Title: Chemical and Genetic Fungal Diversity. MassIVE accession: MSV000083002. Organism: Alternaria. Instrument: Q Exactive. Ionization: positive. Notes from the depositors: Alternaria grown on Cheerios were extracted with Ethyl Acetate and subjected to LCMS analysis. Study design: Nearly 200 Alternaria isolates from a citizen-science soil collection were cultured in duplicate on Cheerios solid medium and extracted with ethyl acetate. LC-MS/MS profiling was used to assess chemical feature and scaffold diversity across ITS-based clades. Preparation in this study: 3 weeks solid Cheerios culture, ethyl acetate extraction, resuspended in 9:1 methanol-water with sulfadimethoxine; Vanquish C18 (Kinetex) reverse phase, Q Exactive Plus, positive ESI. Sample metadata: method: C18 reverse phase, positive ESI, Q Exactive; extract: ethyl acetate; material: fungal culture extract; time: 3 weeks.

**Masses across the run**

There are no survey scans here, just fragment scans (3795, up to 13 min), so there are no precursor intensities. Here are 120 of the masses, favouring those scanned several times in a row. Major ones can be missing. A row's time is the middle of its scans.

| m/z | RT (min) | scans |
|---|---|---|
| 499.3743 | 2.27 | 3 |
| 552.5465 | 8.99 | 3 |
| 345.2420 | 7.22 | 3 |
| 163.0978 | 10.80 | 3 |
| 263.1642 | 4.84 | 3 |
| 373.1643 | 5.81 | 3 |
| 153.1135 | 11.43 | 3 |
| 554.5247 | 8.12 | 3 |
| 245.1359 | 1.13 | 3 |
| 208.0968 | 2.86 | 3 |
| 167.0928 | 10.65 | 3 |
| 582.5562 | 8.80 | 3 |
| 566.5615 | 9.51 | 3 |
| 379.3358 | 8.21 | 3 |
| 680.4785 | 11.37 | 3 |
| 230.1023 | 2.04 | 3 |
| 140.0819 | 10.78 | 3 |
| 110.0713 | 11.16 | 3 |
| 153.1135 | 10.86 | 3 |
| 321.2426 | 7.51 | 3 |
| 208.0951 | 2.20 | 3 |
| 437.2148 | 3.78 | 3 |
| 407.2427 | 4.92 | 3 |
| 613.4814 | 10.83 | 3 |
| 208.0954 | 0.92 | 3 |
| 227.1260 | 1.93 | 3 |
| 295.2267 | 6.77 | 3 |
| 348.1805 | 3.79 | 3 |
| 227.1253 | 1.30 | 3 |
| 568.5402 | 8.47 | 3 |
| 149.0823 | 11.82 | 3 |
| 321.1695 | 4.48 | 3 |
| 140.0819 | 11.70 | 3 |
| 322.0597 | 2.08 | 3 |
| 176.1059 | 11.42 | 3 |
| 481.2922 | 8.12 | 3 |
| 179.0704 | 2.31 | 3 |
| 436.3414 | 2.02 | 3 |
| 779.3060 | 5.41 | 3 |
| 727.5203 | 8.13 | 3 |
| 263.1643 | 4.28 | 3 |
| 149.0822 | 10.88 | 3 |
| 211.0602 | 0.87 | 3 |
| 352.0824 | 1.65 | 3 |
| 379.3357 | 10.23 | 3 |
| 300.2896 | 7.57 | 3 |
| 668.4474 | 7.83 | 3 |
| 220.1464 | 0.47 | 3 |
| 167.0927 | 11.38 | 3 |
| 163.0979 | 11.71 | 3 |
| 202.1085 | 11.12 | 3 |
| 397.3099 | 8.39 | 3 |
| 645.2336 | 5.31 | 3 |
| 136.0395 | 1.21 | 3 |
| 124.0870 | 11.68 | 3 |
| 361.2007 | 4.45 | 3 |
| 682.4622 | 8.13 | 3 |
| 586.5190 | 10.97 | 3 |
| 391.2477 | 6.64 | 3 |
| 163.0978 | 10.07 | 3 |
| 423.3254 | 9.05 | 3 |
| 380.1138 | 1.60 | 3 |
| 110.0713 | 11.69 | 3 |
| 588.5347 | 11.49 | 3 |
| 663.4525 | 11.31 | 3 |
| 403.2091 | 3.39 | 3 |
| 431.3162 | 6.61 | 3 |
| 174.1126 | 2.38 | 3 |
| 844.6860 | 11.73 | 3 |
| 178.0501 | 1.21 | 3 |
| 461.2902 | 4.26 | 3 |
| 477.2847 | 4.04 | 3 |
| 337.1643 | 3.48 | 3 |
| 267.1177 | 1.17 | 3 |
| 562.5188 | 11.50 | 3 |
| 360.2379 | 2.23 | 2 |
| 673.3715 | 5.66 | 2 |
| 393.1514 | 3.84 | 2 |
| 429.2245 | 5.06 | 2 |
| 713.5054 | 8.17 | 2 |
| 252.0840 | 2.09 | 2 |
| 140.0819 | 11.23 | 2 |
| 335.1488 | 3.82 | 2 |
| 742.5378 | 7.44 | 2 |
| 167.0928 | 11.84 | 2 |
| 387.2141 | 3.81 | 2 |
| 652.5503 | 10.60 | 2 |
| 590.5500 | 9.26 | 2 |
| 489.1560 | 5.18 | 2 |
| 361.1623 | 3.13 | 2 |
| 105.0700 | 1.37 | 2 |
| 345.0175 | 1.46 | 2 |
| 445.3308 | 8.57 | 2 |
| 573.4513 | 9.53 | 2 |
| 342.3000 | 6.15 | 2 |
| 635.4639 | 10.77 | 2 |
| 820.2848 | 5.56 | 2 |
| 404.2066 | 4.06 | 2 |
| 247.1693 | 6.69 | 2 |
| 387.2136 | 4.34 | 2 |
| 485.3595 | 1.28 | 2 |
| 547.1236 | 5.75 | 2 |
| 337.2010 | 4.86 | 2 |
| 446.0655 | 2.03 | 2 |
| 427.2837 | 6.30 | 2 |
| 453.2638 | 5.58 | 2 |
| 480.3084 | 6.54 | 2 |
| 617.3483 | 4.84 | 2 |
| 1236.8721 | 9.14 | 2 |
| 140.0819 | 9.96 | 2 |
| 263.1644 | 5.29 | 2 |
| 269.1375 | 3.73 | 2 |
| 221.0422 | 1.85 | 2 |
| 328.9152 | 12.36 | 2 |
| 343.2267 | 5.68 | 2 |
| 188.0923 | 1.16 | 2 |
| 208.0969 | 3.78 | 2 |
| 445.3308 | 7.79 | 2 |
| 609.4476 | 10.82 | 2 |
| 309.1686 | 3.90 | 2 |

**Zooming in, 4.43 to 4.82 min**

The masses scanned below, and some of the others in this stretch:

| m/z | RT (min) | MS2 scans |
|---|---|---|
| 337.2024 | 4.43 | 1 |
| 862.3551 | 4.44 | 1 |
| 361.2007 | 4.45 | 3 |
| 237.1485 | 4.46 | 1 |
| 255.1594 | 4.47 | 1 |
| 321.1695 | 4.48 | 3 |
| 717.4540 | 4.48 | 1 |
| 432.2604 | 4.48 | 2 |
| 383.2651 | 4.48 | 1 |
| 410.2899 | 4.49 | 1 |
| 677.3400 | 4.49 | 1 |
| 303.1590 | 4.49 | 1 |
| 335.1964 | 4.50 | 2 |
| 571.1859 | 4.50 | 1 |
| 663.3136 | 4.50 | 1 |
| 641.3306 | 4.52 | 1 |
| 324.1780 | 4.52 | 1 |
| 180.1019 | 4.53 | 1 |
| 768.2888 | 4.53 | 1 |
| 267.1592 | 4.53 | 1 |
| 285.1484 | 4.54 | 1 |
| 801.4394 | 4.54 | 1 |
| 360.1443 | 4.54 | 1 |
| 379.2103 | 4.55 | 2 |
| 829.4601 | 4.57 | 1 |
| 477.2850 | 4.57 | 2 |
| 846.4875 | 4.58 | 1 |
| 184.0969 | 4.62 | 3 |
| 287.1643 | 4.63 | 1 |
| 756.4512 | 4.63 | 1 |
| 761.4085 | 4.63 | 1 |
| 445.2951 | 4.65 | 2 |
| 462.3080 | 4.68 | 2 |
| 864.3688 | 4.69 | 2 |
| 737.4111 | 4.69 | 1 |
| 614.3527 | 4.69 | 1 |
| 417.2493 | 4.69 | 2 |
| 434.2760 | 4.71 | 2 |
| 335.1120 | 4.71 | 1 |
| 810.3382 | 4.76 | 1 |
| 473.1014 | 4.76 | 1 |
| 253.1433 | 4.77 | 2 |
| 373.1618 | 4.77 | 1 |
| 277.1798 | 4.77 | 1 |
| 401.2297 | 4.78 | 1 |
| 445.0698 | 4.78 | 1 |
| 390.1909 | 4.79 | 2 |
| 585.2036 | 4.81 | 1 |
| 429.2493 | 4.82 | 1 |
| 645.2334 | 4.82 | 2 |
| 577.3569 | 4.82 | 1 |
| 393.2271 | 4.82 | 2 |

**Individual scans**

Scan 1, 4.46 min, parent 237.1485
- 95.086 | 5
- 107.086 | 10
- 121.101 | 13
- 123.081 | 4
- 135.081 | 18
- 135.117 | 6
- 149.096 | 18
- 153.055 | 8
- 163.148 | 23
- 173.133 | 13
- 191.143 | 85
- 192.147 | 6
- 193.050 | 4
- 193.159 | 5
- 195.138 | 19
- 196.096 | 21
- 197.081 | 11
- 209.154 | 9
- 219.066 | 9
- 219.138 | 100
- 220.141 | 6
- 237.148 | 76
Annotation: The ion is C14H21O3+.
Annotated peaks:
95.086: C7H11+
107.086: C8H11+
123.081: C8H11O+
135.081: C9H11O+
135.117: C10H15+
149.096: C10H13O+
153.055: C8H9O3+
163.148: C12H19+
173.133: C13H17+
191.143: C13H19O+
193.159: C13H21O+
195.138: C12H19O2+
209.154: C13H21O2+
219.138: C14H19O2+
237.148: C14H21O3+ (precursor)

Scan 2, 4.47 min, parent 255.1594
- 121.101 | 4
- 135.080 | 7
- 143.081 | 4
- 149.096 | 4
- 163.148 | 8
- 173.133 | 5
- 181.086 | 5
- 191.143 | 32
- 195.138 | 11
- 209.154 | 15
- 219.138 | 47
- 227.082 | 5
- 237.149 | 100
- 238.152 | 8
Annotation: Ion C14H23O4+, likely [M+H]+ of C14H22O4; structure open.
Annotated peaks:
135.080: C9H11O+
149.096: C10H13O+
163.148: C12H19+
173.133: C13H17+
181.086: C10H13O3+
191.143: C13H19O+
195.138: C12H19O2+
209.154: C13H21O2+
219.138: C14H19O2+
237.149: C14H21O3+

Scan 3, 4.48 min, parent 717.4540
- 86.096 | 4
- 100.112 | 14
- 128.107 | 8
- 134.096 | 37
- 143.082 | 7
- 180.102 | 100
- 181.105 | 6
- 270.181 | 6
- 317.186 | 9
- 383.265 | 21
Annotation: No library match. Candidate ion formulas, none certain: C37H61N6O8+ 0.14. By mass alone: 143.082 C6H11N2O2+, 134.096 C9H12N+, 128.107 C7H14NO+, 100.112 C6H14N+.

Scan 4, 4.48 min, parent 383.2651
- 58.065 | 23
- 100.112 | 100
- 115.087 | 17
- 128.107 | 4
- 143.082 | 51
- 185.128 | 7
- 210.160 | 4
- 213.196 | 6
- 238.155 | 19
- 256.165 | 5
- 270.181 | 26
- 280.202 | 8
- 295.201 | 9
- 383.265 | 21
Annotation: Ion C19H35N4O4+, likely [M+H]+ of C19H34N4O4; structure open. Likely class: Carboxylic acids and derivatives.
Annotated peaks:
58.065: C3H8N+
100.112: C6H14N+
115.087: C5H11N2O+
128.107: C7H14NO+
143.082: C6H11N2O2+
185.128: C9H17N2O2+
210.160: C11H20N3O+
213.196: C12H25N2O+
238.155: C12H20N3O2+
256.165: C12H22N3O3+
270.181: C13H24N3O3+
280.202: C15H26N3O2+
295.201: C16H27N2O3+
383.265: C19H35N4O4+ (precursor)

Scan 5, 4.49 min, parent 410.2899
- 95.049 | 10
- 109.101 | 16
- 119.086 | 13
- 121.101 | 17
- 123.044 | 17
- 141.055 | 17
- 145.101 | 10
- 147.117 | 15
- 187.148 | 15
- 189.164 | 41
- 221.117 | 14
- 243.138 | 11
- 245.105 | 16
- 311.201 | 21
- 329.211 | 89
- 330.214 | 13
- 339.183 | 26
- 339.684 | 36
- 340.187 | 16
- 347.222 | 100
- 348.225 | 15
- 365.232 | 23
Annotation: Ion C23H40NO5+, likely [M+NH4]+ of C23H36O5; structure open. Likely class: Prenol lipids.
Annotated peaks:
95.049: C6H7O+
109.101: C8H13+
119.086: C9H11+
123.044: C7H7O2+
141.055: C7H9O3+
145.101: C11H13+
147.117: C11H15+
187.148: C14H19+
189.164: C14H21+
221.117: C13H17O3+
311.201: C21H27O2+
329.211: C21H29O3+
347.222: C21H31O4+
365.232: C21H33O5+

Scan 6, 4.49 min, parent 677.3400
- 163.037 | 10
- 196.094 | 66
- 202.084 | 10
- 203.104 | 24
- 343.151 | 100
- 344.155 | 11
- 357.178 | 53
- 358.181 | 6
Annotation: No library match. Candidate ion formulas, none certain: C36H50N2NaO9+ 0.15.

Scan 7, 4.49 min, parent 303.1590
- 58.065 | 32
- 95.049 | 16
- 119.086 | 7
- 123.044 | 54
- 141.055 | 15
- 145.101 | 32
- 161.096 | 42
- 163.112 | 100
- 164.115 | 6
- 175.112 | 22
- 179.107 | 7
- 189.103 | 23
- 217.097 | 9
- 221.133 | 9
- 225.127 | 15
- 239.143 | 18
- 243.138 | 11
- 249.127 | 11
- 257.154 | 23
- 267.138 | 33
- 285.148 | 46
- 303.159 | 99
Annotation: The ion is C18H23O4+.
Annotated peaks:
95.049: C6H7O+
119.086: C9H11+
123.044: C7H7O2+
141.055: C7H9O3+
145.101: C11H13+
161.096: C11H13O+
163.112: C11H15O+
175.112: C12H15O+
179.107: C11H15O2+
221.133: C17H17+
225.127: C16H17O+
239.143: C17H19O+
243.138: C16H19O2+
249.127: C18H17O+
257.154: C17H21O2+
267.138: C18H19O2+
285.148: C18H21O3+
303.159: C18H23O4+ (precursor)

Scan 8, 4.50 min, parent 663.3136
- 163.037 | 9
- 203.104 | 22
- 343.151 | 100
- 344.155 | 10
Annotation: The ion is C36H48NaO10+.
Annotated peaks:
163.037: C7H8NaO3+
203.104: C11H16NaO2+
343.151: C18H24NaO5+

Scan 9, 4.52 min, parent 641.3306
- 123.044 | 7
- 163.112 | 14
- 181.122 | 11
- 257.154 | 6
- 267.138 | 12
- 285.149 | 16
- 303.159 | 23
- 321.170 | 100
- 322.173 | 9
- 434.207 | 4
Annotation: The ion is C36H49O10+.
Annotated peaks:
123.044: C7H7O2+
163.112: C11H15O+
181.122: C11H17O2+
257.154: C17H21O2+
267.138: C18H19O2+
285.149: C18H21O3+
303.159: C18H23O4+
321.170: C18H25O5+

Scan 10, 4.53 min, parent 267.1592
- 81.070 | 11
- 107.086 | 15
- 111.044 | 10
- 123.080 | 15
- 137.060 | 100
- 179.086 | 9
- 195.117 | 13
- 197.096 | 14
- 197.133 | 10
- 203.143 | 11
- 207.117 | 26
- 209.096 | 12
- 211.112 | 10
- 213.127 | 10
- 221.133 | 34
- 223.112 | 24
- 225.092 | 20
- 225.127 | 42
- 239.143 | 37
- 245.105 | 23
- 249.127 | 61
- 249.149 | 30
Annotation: Ion C15H23O4+, likely [M+H]+ of C15H22O4; structure open.

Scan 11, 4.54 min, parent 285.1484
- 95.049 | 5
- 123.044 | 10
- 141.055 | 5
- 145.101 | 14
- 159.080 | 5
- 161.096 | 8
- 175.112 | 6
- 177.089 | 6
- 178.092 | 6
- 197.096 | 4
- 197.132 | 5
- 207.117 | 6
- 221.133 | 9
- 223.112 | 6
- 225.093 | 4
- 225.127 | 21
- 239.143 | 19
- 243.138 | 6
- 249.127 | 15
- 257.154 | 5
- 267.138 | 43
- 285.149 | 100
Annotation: The ion is C18H21O3+.
Annotated peaks:
95.049: C6H7O+
123.044: C7H7O2+
141.055: C7H9O3+
145.101: C11H13+
159.080: C11H11O+
161.096: C11H13O+
175.112: C12H15O+
197.096: C14H13O+
197.132: C15H17+
207.117: C16H15+
221.133: C17H17+
223.112: C16H15O+
225.127: C16H17O+
239.143: C17H19O+
243.138: C16H19O2+
249.127: C18H17O+
257.154: C17H21O2+
267.138: C18H19O2+
285.149: C18H21O3+ (precursor)

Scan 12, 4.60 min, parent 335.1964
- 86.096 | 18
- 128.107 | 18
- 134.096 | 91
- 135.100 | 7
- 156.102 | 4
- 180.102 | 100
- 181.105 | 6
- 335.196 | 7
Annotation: Ion C18H27N2O4+, likely [M+H]+ of C18H26N2O4; structure open. Likely class: Carboxylic acids and derivatives.
Annotated peaks:
86.096: C5H12N+
128.107: C7H14NO+
134.096: C9H12N+
156.102: C8H14NO2+
180.102: C10H14NO2+
335.196: C18H27N2O4+ (precursor)
Ranked candidates for C18H26N2O4 [M+H]+:
Simplicilliumtide H, CCC(C)C(NC(C)=O)C(=O)N(C)C(Cc1ccccc1)C(=O)O (0.24)
CC(=O)NC(CC(C)C)C(=O)N(C)C(Cc1ccccc1)C(=O)O (in silico) (0.06)
not listed (0.70)

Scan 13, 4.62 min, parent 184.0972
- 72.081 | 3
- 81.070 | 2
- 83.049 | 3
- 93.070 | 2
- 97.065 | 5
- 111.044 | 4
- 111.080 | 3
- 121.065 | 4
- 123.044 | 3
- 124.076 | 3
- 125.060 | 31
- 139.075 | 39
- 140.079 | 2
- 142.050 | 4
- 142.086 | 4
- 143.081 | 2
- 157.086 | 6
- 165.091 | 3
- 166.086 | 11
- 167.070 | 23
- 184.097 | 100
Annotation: Ion C9H14NO3+, likely [M+H]+ of C9H13NO3; structure open.
Annotated peaks:
72.081: C4H10N+
81.070: C6H9+
83.049: C5H7O+
93.070: C7H9+
97.065: C6H9O+
111.044: C6H7O2+
111.080: C7H11O+
121.065: C8H9O+
123.044: C7H7O2+
124.076: C7H10NO+
125.060: C7H9O2+
139.075: C8H11O2+
142.050: C6H8NO3+
142.086: C7H12NO2+
157.086: C8H13O3+
166.086: C9H12NO2+
167.070: C9H11O3+
184.097: C9H14NO3+ (precursor)
Ranked candidates for C9H13NO3 [M+H]+:
3-Aipta, CC(=O)C1=C(O)C(C(C)C)NC1=O (0.15)
not listed (0.85)

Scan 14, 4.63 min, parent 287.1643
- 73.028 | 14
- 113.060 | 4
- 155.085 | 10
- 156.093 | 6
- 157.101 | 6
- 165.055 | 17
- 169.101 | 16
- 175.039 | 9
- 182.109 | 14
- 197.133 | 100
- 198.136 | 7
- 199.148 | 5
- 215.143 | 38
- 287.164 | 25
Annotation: The ion is C18H23O3+.
Annotated peaks:
73.028: C3H5O2+
113.060: C6H9O2+
155.085: C12H11+
157.101: C12H13+
165.055: C9H9O3+
169.101: C13H13+
175.039: C10H7O3+
182.109: C14H14+•
197.133: C15H17+
199.148: C15H19+
215.143: C15H19O+
287.164: C18H23O3+ (precursor)

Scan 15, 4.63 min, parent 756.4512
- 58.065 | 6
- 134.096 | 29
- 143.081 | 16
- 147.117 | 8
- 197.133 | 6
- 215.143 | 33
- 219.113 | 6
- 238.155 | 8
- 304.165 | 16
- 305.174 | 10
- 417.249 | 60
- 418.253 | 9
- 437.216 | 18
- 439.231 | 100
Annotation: Tentative composition C39H66NO13+. This ion alone may not settle the call.
Annotated peaks:
147.117: C11H15+
197.133: C15H17+
215.143: C15H19O+
305.174: C18H25O4+
417.249: C21H37O8+
437.216: C23H33O8+
439.231: C23H35O8+

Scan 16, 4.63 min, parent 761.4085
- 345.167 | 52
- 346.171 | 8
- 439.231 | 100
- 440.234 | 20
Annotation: [M+Na]+ of C39H62O13; a weak lead is CC1OC(OC2C(OC3CCC4(C)C(=CCC5C4CCC4(C)C5CC5OC6(CCC(CO)CO6)C(C)C54)C3)OC(CO)C(O)C2O)C(O)C(O)C1O or something close to it. Likely class: Steroids and steroid derivatives. This ion alone may not settle the call.
Annotated peaks:
345.167: C18H26NaO5+

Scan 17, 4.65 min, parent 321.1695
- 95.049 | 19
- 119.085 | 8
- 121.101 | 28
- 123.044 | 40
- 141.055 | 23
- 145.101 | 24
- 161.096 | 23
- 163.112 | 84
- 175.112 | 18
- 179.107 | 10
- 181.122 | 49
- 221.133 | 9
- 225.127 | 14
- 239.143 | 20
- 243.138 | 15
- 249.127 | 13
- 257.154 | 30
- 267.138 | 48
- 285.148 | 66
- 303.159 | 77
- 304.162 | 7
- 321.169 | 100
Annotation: The ion is C18H25O5+.
Annotated peaks:
95.049: C6H7O+
119.085: C9H11+
123.044: C7H7O2+
141.055: C7H9O3+
145.101: C11H13+
161.096: C11H13O+
163.112: C11H15O+
175.112: C12H15O+
179.107: C11H15O2+
181.122: C11H17O2+
221.133: C17H17+
225.127: C16H17O+
239.143: C17H19O+
243.138: C16H19O2+
249.127: C18H17O+
257.154: C17H21O2+
267.138: C18H19O2+
285.148: C18H21O3+
303.159: C18H23O4+
321.169: C18H25O5+ (precursor)

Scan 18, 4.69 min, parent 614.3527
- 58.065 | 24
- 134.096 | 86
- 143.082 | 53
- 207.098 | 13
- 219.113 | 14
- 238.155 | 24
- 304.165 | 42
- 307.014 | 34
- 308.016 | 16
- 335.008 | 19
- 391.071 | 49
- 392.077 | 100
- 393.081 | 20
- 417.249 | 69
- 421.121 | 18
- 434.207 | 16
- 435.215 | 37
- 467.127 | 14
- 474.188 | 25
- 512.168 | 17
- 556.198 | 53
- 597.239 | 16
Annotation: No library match. Formula: undetermined. By mass alone: 143.082 C6H11N2O2+, 134.096 C9H12N+, 58.065 C3H8N+.

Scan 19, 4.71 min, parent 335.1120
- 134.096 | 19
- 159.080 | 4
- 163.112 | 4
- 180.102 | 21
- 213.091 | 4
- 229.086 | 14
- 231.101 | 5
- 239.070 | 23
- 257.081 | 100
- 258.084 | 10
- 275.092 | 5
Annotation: Ion C17H19O7+, likely [M+H]+ of C17H18O7; structure open.
Annotated peaks:
159.080: C11H11O+
163.112: C11H15O+
213.091: C14H13O2+
229.086: C14H13O3+
231.101: C14H15O3+
239.070: C15H11O3+
257.081: C15H13O4+
275.092: C15H15O5+

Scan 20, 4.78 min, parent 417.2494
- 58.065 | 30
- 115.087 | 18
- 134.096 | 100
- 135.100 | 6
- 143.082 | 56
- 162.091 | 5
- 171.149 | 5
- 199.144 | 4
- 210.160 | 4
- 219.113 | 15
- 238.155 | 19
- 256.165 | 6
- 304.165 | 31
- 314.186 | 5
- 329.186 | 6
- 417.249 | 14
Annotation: Ion C22H33N4O4+, likely [M+H]+ of C22H32N4O4; structure open. Likely class: Carboxylic acids and derivatives.
Annotated peaks:
58.065: C3H8N+
115.087: C5H11N2O+
134.096: C9H12N+
143.082: C6H11N2O2+
162.091: C10H12NO+
171.149: C9H19N2O+
199.144: C10H19N2O2+
210.160: C11H20N3O+
219.113: C12H15N2O2+
238.155: C12H20N3O2+
256.165: C12H22N3O3+
304.165: C16H22N3O3+
314.186: C18H24N3O2+
329.186: C19H25N2O3+
417.249: C22H33N4O4+ (precursor)
Ranked candidates for C22H32N4O4 [M+H]+:
CC(C)CC1N=C(O)C(C)N(C)C(=O)CN=C(O)C(Cc2ccccc2)N(C)C1=O (0.14)
CC(C)CC1NC(=O)C(Cc2ccccc2)N(C)C(=O)CNC(=O)C(C)N(C)C1=O (in silico) (0.03)
not listed (0.83)

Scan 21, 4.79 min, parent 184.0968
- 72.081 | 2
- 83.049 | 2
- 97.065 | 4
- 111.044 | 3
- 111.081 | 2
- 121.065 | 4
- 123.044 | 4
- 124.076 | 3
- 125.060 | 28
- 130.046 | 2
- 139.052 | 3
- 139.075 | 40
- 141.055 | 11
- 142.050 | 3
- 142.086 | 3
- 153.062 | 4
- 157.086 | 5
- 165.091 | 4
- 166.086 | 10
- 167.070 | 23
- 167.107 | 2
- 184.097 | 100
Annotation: Ion C9H14NO3+, likely [M+H]+ of C9H13NO3; structure open.
Annotated peaks:
72.081: C4H10N+
83.049: C5H7O+
97.065: C6H9O+
111.044: C6H7O2+
111.081: C7H11O+
121.065: C8H9O+
123.044: C7H7O2+
124.076: C7H10NO+
125.060: C7H9O2+
139.075: C8H11O2+
141.055: C7H9O3+
142.050: C6H8NO3+
142.086: C7H12NO2+
157.086: C8H13O3+
166.086: C9H12NO2+
167.070: C9H11O3+
184.097: C9H14NO3+ (precursor)
Ranked candidates for C9H13NO3 [M+H]+:
3-Aipta, CC(=O)C1=C(O)C(C(C)C)NC1=O (0.15)
not listed (0.85)

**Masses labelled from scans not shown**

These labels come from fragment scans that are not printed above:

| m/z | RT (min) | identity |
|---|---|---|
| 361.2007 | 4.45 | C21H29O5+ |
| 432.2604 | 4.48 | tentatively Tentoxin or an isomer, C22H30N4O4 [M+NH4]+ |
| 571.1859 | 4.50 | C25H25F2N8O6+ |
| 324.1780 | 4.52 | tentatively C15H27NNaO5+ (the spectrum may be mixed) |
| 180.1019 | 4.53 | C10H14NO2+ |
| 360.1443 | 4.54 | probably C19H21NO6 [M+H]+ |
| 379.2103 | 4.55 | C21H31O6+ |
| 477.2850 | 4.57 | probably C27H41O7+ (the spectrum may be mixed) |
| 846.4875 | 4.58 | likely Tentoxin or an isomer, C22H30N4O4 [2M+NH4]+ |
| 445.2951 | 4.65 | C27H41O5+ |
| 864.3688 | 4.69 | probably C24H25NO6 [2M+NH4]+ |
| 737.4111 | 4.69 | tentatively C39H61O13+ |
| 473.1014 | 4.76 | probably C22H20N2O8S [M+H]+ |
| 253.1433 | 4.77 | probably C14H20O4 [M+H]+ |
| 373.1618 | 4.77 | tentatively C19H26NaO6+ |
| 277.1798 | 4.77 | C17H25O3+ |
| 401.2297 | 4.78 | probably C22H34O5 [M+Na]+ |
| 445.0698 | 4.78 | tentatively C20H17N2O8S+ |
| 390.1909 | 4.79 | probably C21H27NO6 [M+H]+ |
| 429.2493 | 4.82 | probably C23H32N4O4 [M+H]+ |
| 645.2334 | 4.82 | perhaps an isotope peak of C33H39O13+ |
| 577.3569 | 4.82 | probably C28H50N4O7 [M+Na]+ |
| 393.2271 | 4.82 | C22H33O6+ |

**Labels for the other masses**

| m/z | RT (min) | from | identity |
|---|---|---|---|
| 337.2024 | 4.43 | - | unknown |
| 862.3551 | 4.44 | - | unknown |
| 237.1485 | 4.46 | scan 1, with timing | probably [M+H-H2O]+ of the molecule that gives 255.1594 (C14H22O4) |
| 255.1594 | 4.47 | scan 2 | probably C14H22O4 [M+H]+ |
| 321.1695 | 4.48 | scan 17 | C18H25O5+ |
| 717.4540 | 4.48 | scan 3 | unknown |
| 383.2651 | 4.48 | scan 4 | probably C19H34N4O4 [M+H]+ |
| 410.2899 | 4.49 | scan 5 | probably C23H36O5 [M+NH4]+ |
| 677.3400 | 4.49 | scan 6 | unknown |
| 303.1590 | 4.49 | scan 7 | C18H23O4+ |
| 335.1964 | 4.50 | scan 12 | probably C18H26N2O4 [M+H]+ |
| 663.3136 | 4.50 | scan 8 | C36H48NaO10+ |
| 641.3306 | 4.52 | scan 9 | C36H49O10+ |
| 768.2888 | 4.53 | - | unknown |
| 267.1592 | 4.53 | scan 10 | probably C15H22O4 [M+H]+ |
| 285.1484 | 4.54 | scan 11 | C18H21O3+ |
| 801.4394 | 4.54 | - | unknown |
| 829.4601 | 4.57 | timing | probably [2M+H]+ of the molecule that gives 846.4875 (likely Tentoxin or an isomer) |
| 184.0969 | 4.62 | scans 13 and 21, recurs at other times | probably C9H13NO3 [M+H]+ (perhaps background, or a peak's tail) |
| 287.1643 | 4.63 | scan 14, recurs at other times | C18H23O3+ (perhaps background, or a peak's tail) |
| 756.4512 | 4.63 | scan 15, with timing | probably [M+NH4]+ of the molecule that gives 761.4085 (C39H62O13) |
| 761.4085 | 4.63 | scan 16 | tentatively CC1OC(OC2C(OC3CCC4(C)C(=CCC5C4CCC4(C)C5CC5OC6(CCC(CO)CO6)C(C)C54)C3)OC(CO)C(O)C2O)C(O)C(O)C1O or an isomer, C39H62O13 [M+Na]+ |
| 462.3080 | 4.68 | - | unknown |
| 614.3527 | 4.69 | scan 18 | unknown |
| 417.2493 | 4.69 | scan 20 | probably C22H32N4O4 [M+H]+ |
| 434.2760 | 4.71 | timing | probably [M+NH4]+ of the molecule that gives 417.2493 (C22H32N4O4) |
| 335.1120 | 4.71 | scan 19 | probably C17H18O7 [M+H]+ |
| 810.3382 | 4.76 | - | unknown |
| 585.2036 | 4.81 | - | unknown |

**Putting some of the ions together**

- At 4.47 min, 2 masses probably come from one molecule, C14H22O4: 255.1594 [M+H]+ and 237.1485 [M+H-H2O]+.
- At 4.58 min, 2 masses probably come from one molecule, likely Tentoxin or an isomer (C22H30N4O4): 846.4875 [2M+NH4]+ and 829.4601 [2M+H]+.
- At 4.63 min, 2 masses probably come from one molecule, tentatively CC1OC(OC2C(OC3CCC4(C)C(=CCC5C4CCC4(C)C5CC5OC6(CCC(CO)CO6)C(C)C54)C3)OC(CO)C(O)C2O)C(O)C(O)C1O or an isomer (C39H62O13): 761.4085 [M+Na]+ and 756.4512 [M+NH4]+.
- At 4.69 min, 2 masses probably come from one molecule, C22H32N4O4: 417.2493 [M+H]+ and 434.2760 [M+NH4]+.